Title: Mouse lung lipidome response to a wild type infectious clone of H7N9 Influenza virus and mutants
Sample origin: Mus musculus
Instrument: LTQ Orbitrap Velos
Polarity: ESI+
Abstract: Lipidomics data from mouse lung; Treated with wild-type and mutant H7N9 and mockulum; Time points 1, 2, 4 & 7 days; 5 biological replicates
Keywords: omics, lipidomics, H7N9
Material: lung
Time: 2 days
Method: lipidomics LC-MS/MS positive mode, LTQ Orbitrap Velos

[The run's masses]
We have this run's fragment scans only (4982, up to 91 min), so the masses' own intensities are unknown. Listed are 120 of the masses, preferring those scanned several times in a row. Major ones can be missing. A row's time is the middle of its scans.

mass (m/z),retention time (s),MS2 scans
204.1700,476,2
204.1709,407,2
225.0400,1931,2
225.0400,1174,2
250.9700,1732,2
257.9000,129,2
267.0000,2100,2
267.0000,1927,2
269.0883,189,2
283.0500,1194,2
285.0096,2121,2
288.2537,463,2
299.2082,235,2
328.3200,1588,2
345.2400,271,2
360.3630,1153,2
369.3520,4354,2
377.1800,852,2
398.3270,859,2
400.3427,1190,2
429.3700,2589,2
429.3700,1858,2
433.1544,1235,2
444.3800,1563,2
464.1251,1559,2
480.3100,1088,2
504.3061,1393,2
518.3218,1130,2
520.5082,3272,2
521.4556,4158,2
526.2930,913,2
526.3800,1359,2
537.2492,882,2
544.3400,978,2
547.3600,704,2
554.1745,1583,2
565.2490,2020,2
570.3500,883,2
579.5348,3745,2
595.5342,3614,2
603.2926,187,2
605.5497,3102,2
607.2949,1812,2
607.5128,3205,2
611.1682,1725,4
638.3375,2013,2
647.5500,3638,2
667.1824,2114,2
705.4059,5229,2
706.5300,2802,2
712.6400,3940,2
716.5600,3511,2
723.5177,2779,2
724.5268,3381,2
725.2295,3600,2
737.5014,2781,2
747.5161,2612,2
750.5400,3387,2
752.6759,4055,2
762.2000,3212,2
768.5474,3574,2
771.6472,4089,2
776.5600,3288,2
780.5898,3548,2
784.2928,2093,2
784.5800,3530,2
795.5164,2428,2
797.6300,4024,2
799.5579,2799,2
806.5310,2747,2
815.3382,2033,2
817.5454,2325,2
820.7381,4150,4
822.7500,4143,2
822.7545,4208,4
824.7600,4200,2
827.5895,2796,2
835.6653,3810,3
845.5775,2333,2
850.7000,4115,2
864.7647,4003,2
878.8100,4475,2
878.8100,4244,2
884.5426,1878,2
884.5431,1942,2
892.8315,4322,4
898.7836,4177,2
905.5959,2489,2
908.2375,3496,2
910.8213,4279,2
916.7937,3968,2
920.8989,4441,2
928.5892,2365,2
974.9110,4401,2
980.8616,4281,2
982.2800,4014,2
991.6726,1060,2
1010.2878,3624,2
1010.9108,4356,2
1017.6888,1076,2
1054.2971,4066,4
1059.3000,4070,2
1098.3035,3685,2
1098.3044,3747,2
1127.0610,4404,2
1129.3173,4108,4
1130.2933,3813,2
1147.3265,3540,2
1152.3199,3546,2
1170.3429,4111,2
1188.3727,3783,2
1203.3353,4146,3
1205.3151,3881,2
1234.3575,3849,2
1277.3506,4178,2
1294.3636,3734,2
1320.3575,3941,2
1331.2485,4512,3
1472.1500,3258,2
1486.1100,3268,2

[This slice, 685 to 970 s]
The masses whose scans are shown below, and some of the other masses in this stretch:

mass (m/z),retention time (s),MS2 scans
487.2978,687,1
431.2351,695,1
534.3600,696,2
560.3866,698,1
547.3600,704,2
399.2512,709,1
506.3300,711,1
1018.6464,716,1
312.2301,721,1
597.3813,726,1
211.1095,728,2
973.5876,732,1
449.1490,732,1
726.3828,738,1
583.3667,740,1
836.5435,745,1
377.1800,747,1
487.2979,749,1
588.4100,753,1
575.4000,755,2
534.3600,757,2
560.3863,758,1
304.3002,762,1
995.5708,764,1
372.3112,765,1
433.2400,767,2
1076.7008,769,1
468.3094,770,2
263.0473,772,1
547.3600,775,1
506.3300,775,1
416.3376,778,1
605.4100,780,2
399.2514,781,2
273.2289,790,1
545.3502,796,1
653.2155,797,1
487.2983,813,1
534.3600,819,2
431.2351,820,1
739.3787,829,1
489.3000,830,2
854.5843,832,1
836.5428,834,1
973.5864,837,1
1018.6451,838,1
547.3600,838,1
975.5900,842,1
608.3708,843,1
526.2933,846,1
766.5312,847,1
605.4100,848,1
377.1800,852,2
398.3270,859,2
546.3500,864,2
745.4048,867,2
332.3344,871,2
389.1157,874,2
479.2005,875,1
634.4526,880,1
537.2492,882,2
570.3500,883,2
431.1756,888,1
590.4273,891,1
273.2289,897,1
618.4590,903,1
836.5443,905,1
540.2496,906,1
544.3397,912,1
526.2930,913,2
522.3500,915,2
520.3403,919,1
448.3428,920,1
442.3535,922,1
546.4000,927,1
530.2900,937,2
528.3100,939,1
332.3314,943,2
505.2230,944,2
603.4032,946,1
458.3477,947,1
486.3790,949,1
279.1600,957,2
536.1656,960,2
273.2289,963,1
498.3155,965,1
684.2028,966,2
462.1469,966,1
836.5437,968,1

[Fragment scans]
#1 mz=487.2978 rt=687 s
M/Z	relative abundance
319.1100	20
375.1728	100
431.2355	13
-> C29H44O4P+; most likely C29H43O4P as [M+H]+. No structure assigned.
Ranked candidates for C29H43O4P [M+H]+: 45% CC(C)(C)c1cc2c(c(C(C)(C)C)c1)OP(=O)(O)Oc1c(cc(C(C)(C)C)cc1C(C)(C)C)C2 | 4% CC(C)(C)c1ccc2c(C(C)(C)C)c1Cc1c(C(C)(C)C)ccc(c1C(C)(C)C)OP(=O)(O)O2 | 4% COP1(=O)Oc2c(cc(C(C)(C)C)cc2C(C)(C)C)-c2cc(C(C)(C)C)cc(C(C)(C)C)c2O1 | 4% CC(C)(C)c1cc2c(c(C(C)(C)C)c1)Cc1c(cc(C(C)(C)C)cc1C(C)(C)C)OP(=O)(O)O2 | 43% not listed
Fragment ions: 431.2355 C25H36O4P+ (loss of C4H8) | 375.1728 C21H28O4P+ | 319.1100 C17H20O4P+

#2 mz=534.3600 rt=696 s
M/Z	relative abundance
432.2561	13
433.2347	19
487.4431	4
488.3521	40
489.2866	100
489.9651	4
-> Ranked ion formulas (unconfirmed): C34H48NO4+ 0.26.

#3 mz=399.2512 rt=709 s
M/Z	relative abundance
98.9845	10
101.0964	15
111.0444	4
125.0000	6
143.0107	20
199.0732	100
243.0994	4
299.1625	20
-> Tentative: Tri(butoxyethyl)phosphate (C18H39O7P, [M+H]+), CCCCOCCOP(=O)(OCCOCCCC)OCCOCCCC, or a close isomer.
Fragment ions: 299.1625 C12H28O6P+ | 243.0994 C8H20O6P+ | 199.0732 C6H16O5P+ | 143.0107 C2H8O5P+ | 125.0000 C2H6O4P+ | 101.0964 C6H13O+ | 98.9845 H4O4P+

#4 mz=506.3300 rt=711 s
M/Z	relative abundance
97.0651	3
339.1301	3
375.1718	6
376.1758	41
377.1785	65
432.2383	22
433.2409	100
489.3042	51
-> Neutral losses: NH3 to 489.3042. Ranked ion formulas (unconfirmed): C29H48NO4S+ 0.52; C23H49NNaO9+ 0.47. If C29H48NO4S+: assigned product ions: 489.3042 C29H45O4S+, 433.2409 C25H37O4S+, 377.1785 C21H29O4S+.

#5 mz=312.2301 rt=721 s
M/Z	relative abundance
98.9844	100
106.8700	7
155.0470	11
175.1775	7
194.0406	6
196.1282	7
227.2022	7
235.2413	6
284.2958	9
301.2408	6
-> Ion formula probably C14H35NO4P+. This scan alone may not settle the call.
Fragment ions: 155.0470 C4H12O4P+ | 98.9844 H4O4P+

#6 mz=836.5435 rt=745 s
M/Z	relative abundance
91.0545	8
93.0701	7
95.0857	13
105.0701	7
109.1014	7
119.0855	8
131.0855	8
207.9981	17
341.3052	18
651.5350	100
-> Fragments are those of a phosphatidylserine. Mass fits PS 40:6, C46H78NO10P, as [M+H]+.
Fragment ions: 341.3052 C21H41O3+ | 131.0855 C10H11+ | 119.0855 C9H11+ | 109.1014 C8H13+ | 105.0701 C8H9+ | 95.0857 C7H11+ | 93.0701 C7H9+ | 91.0545 C7H7+

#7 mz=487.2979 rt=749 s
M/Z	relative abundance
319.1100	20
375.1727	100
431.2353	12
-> C29H44O4P+; most likely C29H43O4P as [M+H]+. No structure assigned.
Ranked candidates for C29H43O4P [M+H]+: 45% CC(C)(C)c1cc2c(c(C(C)(C)C)c1)OP(=O)(O)Oc1c(cc(C(C)(C)C)cc1C(C)(C)C)C2 | 4% CC(C)(C)c1ccc2c(C(C)(C)C)c1Cc1c(C(C)(C)C)ccc(c1C(C)(C)C)OP(=O)(O)O2 | 4% COP1(=O)Oc2c(cc(C(C)(C)C)cc2C(C)(C)C)-c2cc(C(C)(C)C)cc(C(C)(C)C)c2O1 | 4% CC(C)(C)c1cc2c(c(C(C)(C)C)c1)Cc1c(cc(C(C)(C)C)cc1C(C)(C)C)OP(=O)(O)O2 | 43% not listed
Fragment ions: 431.2353 C25H36O4P+ (loss of C4H8) | 375.1727 C21H28O4P+ | 319.1100 C17H20O4P+

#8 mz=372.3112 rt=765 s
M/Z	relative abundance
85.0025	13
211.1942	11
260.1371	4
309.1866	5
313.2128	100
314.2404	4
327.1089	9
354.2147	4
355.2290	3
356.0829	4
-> The ion is C21H42NO4+. This scan alone may not settle the call. Much of the strong signal is not assigned to this ion.

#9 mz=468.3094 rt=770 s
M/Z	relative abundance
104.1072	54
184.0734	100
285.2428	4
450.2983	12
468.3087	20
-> Level 3: LPC 14:0 | C22H46NO7P | [M+H]+.
Fragment ions: 468.3087 C22H47NO7P+ precursor | 450.2983 C22H45NO6P+ (loss of H2O) | 285.2428 C17H33O3+ | 184.0734 C5H15NO4P+ | 104.1072 C5H14NO+

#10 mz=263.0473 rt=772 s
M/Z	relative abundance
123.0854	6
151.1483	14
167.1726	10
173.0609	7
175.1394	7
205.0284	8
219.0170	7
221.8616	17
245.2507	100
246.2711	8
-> No annotation.

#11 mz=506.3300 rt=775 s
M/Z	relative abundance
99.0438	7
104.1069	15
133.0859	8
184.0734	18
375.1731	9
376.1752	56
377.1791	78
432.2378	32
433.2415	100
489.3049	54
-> Neutral losses: NH3 to 489.3049. Low-mass fragments fit 104.1069 C5H14NO+. Commonly read as 104.1069 (choline), though other structures fit.

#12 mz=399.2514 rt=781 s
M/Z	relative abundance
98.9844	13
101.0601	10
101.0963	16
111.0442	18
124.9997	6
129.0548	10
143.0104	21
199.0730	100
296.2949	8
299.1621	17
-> C18H39O7P, [M+H]+: Tri(butoxyethyl)phosphate or an isomer (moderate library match). CCCCOCCOP(=O)(OCCOCCCC)OCCOCCCC.
Fragment ions: 299.1621 C12H28O6P+ | 199.0730 C6H16O5P+ | 143.0104 C2H8O5P+ | 124.9997 C2H6O4P+

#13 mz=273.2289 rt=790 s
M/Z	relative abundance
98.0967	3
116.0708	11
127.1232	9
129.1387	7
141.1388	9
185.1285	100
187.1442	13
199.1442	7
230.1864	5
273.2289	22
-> C13H29N4O2+; most likely C13H28N4O2 as [M+H]+. No structure assigned.
Fragment ions: 273.2289 C13H29N4O2+ precursor | 230.1864 C11H24N3O2+ (loss of C2H5N) | 199.1442 C10H19N2O2+ (loss of C3H10N2) | 187.1442 C9H19N2O2+ (loss of C4H10N2) | 185.1285 C9H17N2O2+ (loss of C4H12N2) | 141.1388 C8H17N2+ | 129.1387 C7H17N2+ | 127.1232 C7H15N2+ | 116.0708 C5H10NO2+

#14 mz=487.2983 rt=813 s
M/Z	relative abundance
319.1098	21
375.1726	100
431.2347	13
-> C29H44O4P+; most likely C29H43O4P as [M+H]+. No structure assigned. Likely class: Organic phosphoric acids and derivatives.
Ranked candidates for C29H43O4P [M+H]+: 33% CC(C)(C)c1cc2c(c(C(C)(C)C)c1)OP(=O)(O)Oc1c(cc(C(C)(C)C)cc1C(C)(C)C)C2 | 4% CC(C)(C)c1ccc2c(C(C)(C)C)c1Cc1c(C(C)(C)C)ccc(c1C(C)(C)C)OP(=O)(O)O2 | 4% COP1(=O)Oc2c(cc(C(C)(C)C)cc2C(C)(C)C)-c2cc(C(C)(C)C)cc(C(C)(C)C)c2O1 | 4% CC(C)(C)c1cc2c(c(C(C)(C)C)c1)Cc1c(cc(C(C)(C)C)cc1C(C)(C)C)OP(=O)(O)O2 | 55% not listed
Fragment ions: 431.2347 C25H36O4P+ (loss of C4H8) | 375.1726 C21H28O4P+ | 319.1098 C17H20O4P+

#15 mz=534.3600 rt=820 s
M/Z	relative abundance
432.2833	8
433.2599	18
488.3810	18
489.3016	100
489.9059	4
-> Neutral losses: C2H7N to 489.3016. Ranked ion formulas (unconfirmed): C34H48NO4+ 0.09.

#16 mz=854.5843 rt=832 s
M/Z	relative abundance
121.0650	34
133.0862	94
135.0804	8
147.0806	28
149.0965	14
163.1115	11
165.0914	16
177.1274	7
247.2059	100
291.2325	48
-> Tentatively CCCCCCCCCc1ccc(OCCOCCOCCOCCOCCOCCOCCOCCOCCOCCOCCOCCOCCOCCO)cc1 or a related isomer (C43H80O15, [M+NH4]+).
Ranked candidates for C43H80O15 [M+NH4]+: 11% CCCCCCCCCc1ccc(OCCOCCOCCOCCOCCOCCOCCOCCOCCOCCOCCOCCOCCOCCO)cc1 | 4% CCC(C)CCC(CC)c1ccc(OCCOCCOCCOCCOCCOCCOCCOCCOCCOCCOCCOCCOCCOCCO)cc1 | 3% CCCCCCC(C)(C)c1ccc(OCCOCCOCCOCCOCCOCCOCCOCCOCCOCCOCCOCCOCCOCCO)cc1 | 82% not listed
Fragment ions: 291.2325 C19H31O2+ | 247.2059 C17H27O+ | 177.1274 C12H17O+ | 165.0914 C10H13O2+ | 163.1115 C11H15O+ | 149.0965 C10H13O+ | 147.0806 C10H11O+ | 135.0804 C9H11O+ | 133.0862 C6H13O3+ | 121.0650 C8H9O+

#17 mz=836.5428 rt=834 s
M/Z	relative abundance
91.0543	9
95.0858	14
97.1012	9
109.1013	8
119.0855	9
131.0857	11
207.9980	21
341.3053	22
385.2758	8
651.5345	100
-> [M+H]+ of PS 40:6, C46H78NO10P (rule-based lipid annotation).
Fragment ions: 385.2758 C25H37O3+ | 341.3053 C21H41O3+ | 131.0857 C10H11+ | 119.0855 C9H11+ | 109.1013 C8H13+ | 97.1012 C7H13+ | 95.0858 C7H11+ | 91.0543 C7H7+

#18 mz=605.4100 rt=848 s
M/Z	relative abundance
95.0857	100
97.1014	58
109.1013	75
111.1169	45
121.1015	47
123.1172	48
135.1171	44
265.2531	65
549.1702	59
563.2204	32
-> Low-mass fragments fit 135.1171 C10H15+, 123.1172 C9H15+, 121.1015 C9H13+, 111.1169 C8H15+, 109.1013 C8H13+, 97.1014 C7H13+, 95.0857 C7H11+.

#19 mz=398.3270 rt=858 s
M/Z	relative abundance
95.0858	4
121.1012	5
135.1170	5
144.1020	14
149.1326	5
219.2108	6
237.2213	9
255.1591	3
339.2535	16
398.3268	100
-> The ion is C23H44NO4+. Likely class: Fatty Acyls.
Fragment ions: 398.3268 C23H44NO4+ precursor | 339.2535 C20H35O4+ (loss of C3H9N) | 255.1591 C14H23O4+ | 237.2213 C16H29O+ | 219.2108 C16H27+ | 149.1326 C11H17+ | 144.1020 C7H14NO2+ | 135.1170 C10H15+ | 121.1012 C9H13+ | 95.0858 C7H11+

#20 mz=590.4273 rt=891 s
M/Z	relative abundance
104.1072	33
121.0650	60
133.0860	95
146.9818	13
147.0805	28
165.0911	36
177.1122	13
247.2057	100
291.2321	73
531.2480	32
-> The ion is C31H60NO9+.
Fragment ions: 291.2321 C19H31O2+ | 247.2057 C17H27O+ | 165.0911 C10H13O2+ | 147.0805 C10H11O+ | 121.0650 C8H9O+

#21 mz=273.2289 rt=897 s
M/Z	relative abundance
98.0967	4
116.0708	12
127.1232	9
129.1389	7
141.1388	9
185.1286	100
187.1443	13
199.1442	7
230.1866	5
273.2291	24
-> C13H29N4O2+; most likely C13H28N4O2 as [M+H]+. No structure assigned.
Fragment ions: 273.2291 C13H29N4O2+ precursor | 230.1866 C11H24N3O2+ (loss of C2H5N) | 199.1442 C10H19N2O2+ (loss of C3H10N2) | 187.1443 C9H19N2O2+ (loss of C4H10N2) | 185.1286 C9H17N2O2+ (loss of C4H12N2) | 141.1388 C8H17N2+ | 129.1389 C7H17N2+ | 127.1232 C7H15N2+ | 116.0708 C5H10NO2+

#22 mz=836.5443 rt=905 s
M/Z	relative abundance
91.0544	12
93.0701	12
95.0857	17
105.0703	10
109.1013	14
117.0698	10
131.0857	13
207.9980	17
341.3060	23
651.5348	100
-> [M+H]+ of PS 40:6, C46H78NO10P (rule-based lipid annotation).
Fragment ions: 341.3060 C21H41O3+ | 131.0857 C10H11+ | 117.0698 C9H9+ | 109.1013 C8H13+ | 105.0703 C8H9+ | 95.0857 C7H11+ | 93.0701 C7H9+ | 91.0544 C7H7+

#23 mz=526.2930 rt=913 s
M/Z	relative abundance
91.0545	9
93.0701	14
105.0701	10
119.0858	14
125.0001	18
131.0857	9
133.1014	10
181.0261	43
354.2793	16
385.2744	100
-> The ion is C27H45NO7P+.
Fragment ions: 385.2744 C25H37O3+ | 354.2793 C24H36NO+ | 181.0261 C5H10O5P+ | 133.1014 C10H13+ | 131.0857 C10H11+ | 125.0001 C2H6O4P+ | 119.0858 C9H11+ | 105.0701 C8H9+ | 93.0701 C7H9+ | 91.0545 C7H7+

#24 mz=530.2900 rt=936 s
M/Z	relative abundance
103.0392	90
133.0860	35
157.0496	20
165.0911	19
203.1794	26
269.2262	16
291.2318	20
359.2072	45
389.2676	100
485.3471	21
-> Ion formula probably C26H45NO8P+. This scan alone may not settle the call.
Fragment ions: 389.2676 C24H37O4+ | 291.2318 C19H31O2+ | 269.2262 C20H29+ | 203.1794 C15H23+ | 165.0911 C10H13O2+ | 157.0496 C7H9O4+ | 133.0860 C6H13O3+ | 103.0392 C4H7O3+

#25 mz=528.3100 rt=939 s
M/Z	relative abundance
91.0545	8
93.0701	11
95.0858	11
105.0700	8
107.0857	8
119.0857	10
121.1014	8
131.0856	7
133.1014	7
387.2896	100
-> lysophosphatidylethanolamine; LPE 22:5; C27H46NO7P; [M+H]+.
Fragment ions: 387.2896 C25H39O3+ | 133.1014 C10H13+ | 131.0856 C10H11+ | 121.1014 C9H13+ | 119.0857 C9H11+ | 107.0857 C8H11+ | 105.0700 C8H9+ | 95.0858 C7H11+ | 93.0701 C7H9+ | 91.0545 C7H7+

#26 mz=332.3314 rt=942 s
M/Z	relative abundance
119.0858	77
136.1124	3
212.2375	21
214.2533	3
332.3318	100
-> The ion is C23H42N+. Likely class: Benzene and substituted derivatives.
Fragment ions: 332.3318 C23H42N+ precursor | 214.2533 C14H32N+ | 212.2375 C14H30N+ | 119.0858 C9H11+

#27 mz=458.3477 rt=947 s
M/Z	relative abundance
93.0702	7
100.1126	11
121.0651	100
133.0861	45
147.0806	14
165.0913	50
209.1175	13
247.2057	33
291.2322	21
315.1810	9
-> C25H48NO6+; most likely C25H44O6 as [M+NH4]+. No structure assigned.
Ranked candidates for C25H44O6 [M+NH4]+: 18% CCCCCCCCCc1ccc(OCCOCCOCCOCCOCCO)cc1 | 11% CCCCCCC(C)(C)c1ccc(OCCOCCOCCOCCOCCO)cc1 | 71% not listed
Fragment ions: 315.1810 C16H27O6+ | 247.2057 C17H27O+ | 209.1175 C12H17O3+ | 165.0913 C10H13O2+ | 147.0806 C10H11O+ | 121.0651 C8H9O+ | 93.0702 C7H9+

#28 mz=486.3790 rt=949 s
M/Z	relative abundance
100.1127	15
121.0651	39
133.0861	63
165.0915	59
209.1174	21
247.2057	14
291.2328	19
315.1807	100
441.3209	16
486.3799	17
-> C27H52NO6+; most likely C27H48O6 as [M+NH4]+. No structure assigned.
Fragment ions: 486.3799 C27H52NO6+ precursor | 441.3209 C25H45O6+ (loss of C2H7N) | 315.1807 C16H27O6+ | 247.2057 C17H27O+ | 209.1174 C12H17O3+ | 165.0915 C10H13O2+ | 121.0651 C8H9O+

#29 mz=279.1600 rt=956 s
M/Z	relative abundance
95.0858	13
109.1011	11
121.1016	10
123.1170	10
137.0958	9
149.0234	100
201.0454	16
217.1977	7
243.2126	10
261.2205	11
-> C16H23O4+; most likely C16H22O4 as [M+H]+. No structure assigned.
Fragment ions: 149.0234 C8H5O3+ | 137.0958 C9H13O+ | 123.1170 C9H15+ | 121.1016 C9H13+ | 109.1011 C8H13+ | 95.0858 C7H11+

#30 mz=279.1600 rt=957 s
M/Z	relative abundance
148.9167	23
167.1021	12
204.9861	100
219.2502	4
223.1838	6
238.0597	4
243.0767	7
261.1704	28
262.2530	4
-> The ion is C16H23O4+. This scan alone may not settle the call. Much of the strong signal is not assigned to this ion.

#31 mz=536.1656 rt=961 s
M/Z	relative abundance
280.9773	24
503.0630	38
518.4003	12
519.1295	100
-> Likely siloxane background ion. This scan alone may not settle the call.

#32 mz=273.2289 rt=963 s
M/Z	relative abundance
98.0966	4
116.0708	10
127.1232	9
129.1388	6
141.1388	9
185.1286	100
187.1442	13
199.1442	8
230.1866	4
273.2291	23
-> C13H29N4O2+; most likely C13H28N4O2 as [M+H]+. No structure assigned.
Fragment ions: 273.2291 C13H29N4O2+ precursor | 230.1866 C11H24N3O2+ (loss of C2H5N) | 199.1442 C10H19N2O2+ (loss of C3H10N2) | 187.1442 C9H19N2O2+ (loss of C4H10N2) | 185.1286 C9H17N2O2+ (loss of C4H12N2) | 141.1388 C8H17N2+ | 129.1388 C7H17N2+ | 127.1232 C7H15N2+ | 116.0708 C5H10NO2+

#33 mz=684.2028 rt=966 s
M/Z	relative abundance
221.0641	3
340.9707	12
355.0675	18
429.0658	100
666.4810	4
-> Likely siloxane background ion. This scan alone may not settle the call.

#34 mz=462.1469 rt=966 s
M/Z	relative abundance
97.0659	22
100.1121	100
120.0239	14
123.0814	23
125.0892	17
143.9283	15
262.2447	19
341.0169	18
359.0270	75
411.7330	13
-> Likely siloxane background ion.

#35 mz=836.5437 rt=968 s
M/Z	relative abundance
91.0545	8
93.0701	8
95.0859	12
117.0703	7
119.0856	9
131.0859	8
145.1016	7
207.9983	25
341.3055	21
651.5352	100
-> Fragments are those of a phosphatidylserine. Mass fits PS 40:6, C46H78NO10P, as [M+H]+.
Fragment ions: 341.3055 C21H41O3+ | 145.1016 C11H13+ | 131.0859 C10H11+ | 119.0856 C9H11+ | 117.0703 C9H9+ | 95.0859 C7H11+ | 93.0701 C7H9+ | 91.0545 C7H7+

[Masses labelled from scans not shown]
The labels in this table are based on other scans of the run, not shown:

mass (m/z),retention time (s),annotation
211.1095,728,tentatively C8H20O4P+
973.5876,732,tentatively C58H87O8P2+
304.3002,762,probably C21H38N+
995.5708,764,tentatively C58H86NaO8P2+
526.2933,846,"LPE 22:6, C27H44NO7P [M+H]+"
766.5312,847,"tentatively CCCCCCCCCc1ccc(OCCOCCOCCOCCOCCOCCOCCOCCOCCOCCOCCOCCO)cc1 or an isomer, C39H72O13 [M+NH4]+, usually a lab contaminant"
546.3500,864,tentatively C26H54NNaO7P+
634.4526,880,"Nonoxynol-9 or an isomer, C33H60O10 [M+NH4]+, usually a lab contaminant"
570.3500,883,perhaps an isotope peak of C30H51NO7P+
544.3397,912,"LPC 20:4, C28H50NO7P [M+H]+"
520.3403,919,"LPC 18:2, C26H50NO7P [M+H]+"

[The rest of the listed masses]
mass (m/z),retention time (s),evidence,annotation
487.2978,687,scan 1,probably C29H43O4P [M+H]+
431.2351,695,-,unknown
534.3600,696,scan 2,unknown
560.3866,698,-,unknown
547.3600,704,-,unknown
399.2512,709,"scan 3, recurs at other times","tentatively Tri(butoxyethyl)phosphate or an isomer, C18H39O7P [M+H]+, usually a lab contaminant (perhaps background, or a peak's tail)"
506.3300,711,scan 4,unknown
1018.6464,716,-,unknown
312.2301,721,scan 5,tentatively C14H35NO4P+
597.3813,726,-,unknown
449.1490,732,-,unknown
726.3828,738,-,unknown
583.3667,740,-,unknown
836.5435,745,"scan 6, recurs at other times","PS 40:6, C46H78NO10P [M+H]+ (perhaps background, or a peak's tail)"
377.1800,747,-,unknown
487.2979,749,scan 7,probably C29H43O4P [M+H]+
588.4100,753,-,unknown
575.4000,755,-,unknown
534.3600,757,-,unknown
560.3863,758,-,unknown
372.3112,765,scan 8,probably C21H42NO4+ (the spectrum may be mixed)
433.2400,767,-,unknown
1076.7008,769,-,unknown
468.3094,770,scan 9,"LPC 14:0, C22H46NO7P [M+H]+"
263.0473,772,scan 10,unknown
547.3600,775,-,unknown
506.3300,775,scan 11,unknown
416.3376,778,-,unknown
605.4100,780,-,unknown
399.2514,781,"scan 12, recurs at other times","tentatively Tri(butoxyethyl)phosphate or an isomer, C18H39O7P [M+H]+, usually a lab contaminant (perhaps background, or a peak's tail)"
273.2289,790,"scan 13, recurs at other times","probably C13H28N4O2 [M+H]+ (perhaps background, or a peak's tail)"
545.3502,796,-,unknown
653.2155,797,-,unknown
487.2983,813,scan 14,probably C29H43O4P [M+H]+
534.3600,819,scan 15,unknown
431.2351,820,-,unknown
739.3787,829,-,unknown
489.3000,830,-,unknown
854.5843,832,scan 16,"tentatively CCCCCCCCCc1ccc(OCCOCCOCCOCCOCCOCCOCCOCCOCCOCCOCCOCCOCCOCCO)cc1 or an isomer, C43H80O15 [M+NH4]+, usually a lab contaminant"
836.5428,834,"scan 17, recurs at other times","PS 40:6, C46H78NO10P [M+H]+ (perhaps background, or a peak's tail)"
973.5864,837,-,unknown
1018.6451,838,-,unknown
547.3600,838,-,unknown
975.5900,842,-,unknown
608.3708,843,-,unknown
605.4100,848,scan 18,unknown
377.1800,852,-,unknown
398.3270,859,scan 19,C23H44NO4+
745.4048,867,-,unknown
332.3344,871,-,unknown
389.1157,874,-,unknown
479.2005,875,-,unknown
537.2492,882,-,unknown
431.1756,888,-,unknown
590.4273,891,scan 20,C31H60NO9+
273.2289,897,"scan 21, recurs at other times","probably C13H28N4O2 [M+H]+ (perhaps background, or a peak's tail)"
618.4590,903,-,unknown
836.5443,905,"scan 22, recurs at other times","PS 40:6, C46H78NO10P [M+H]+ (perhaps background, or a peak's tail)"
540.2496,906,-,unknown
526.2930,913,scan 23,C27H45NO7P+
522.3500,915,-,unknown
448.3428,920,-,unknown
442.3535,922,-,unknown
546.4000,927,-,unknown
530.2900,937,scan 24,tentatively C26H45NO8P+
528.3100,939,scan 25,"LPE 22:5, C27H46NO7P [M+H]+"
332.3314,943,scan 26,C23H42N+
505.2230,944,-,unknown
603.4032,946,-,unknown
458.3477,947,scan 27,probably C25H44O6 [M+NH4]+
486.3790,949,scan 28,probably C27H48O6 [M+NH4]+
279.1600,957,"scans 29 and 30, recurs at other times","probably C16H22O4 [M+H]+ (perhaps background, or a peak's tail)"
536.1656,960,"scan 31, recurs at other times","probably a siloxane background ion (perhaps background, or a peak's tail)"
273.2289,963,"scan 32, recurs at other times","probably C13H28N4O2 [M+H]+ (perhaps background, or a peak's tail)"
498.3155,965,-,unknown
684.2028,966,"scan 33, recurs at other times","probably a siloxane background ion (perhaps background, or a peak's tail)"
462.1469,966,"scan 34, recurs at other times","probably a siloxane background ion (perhaps background, or a peak's tail)"
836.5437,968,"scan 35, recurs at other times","PS 40:6, C46H78NO10P [M+H]+ (perhaps background, or a peak's tail)"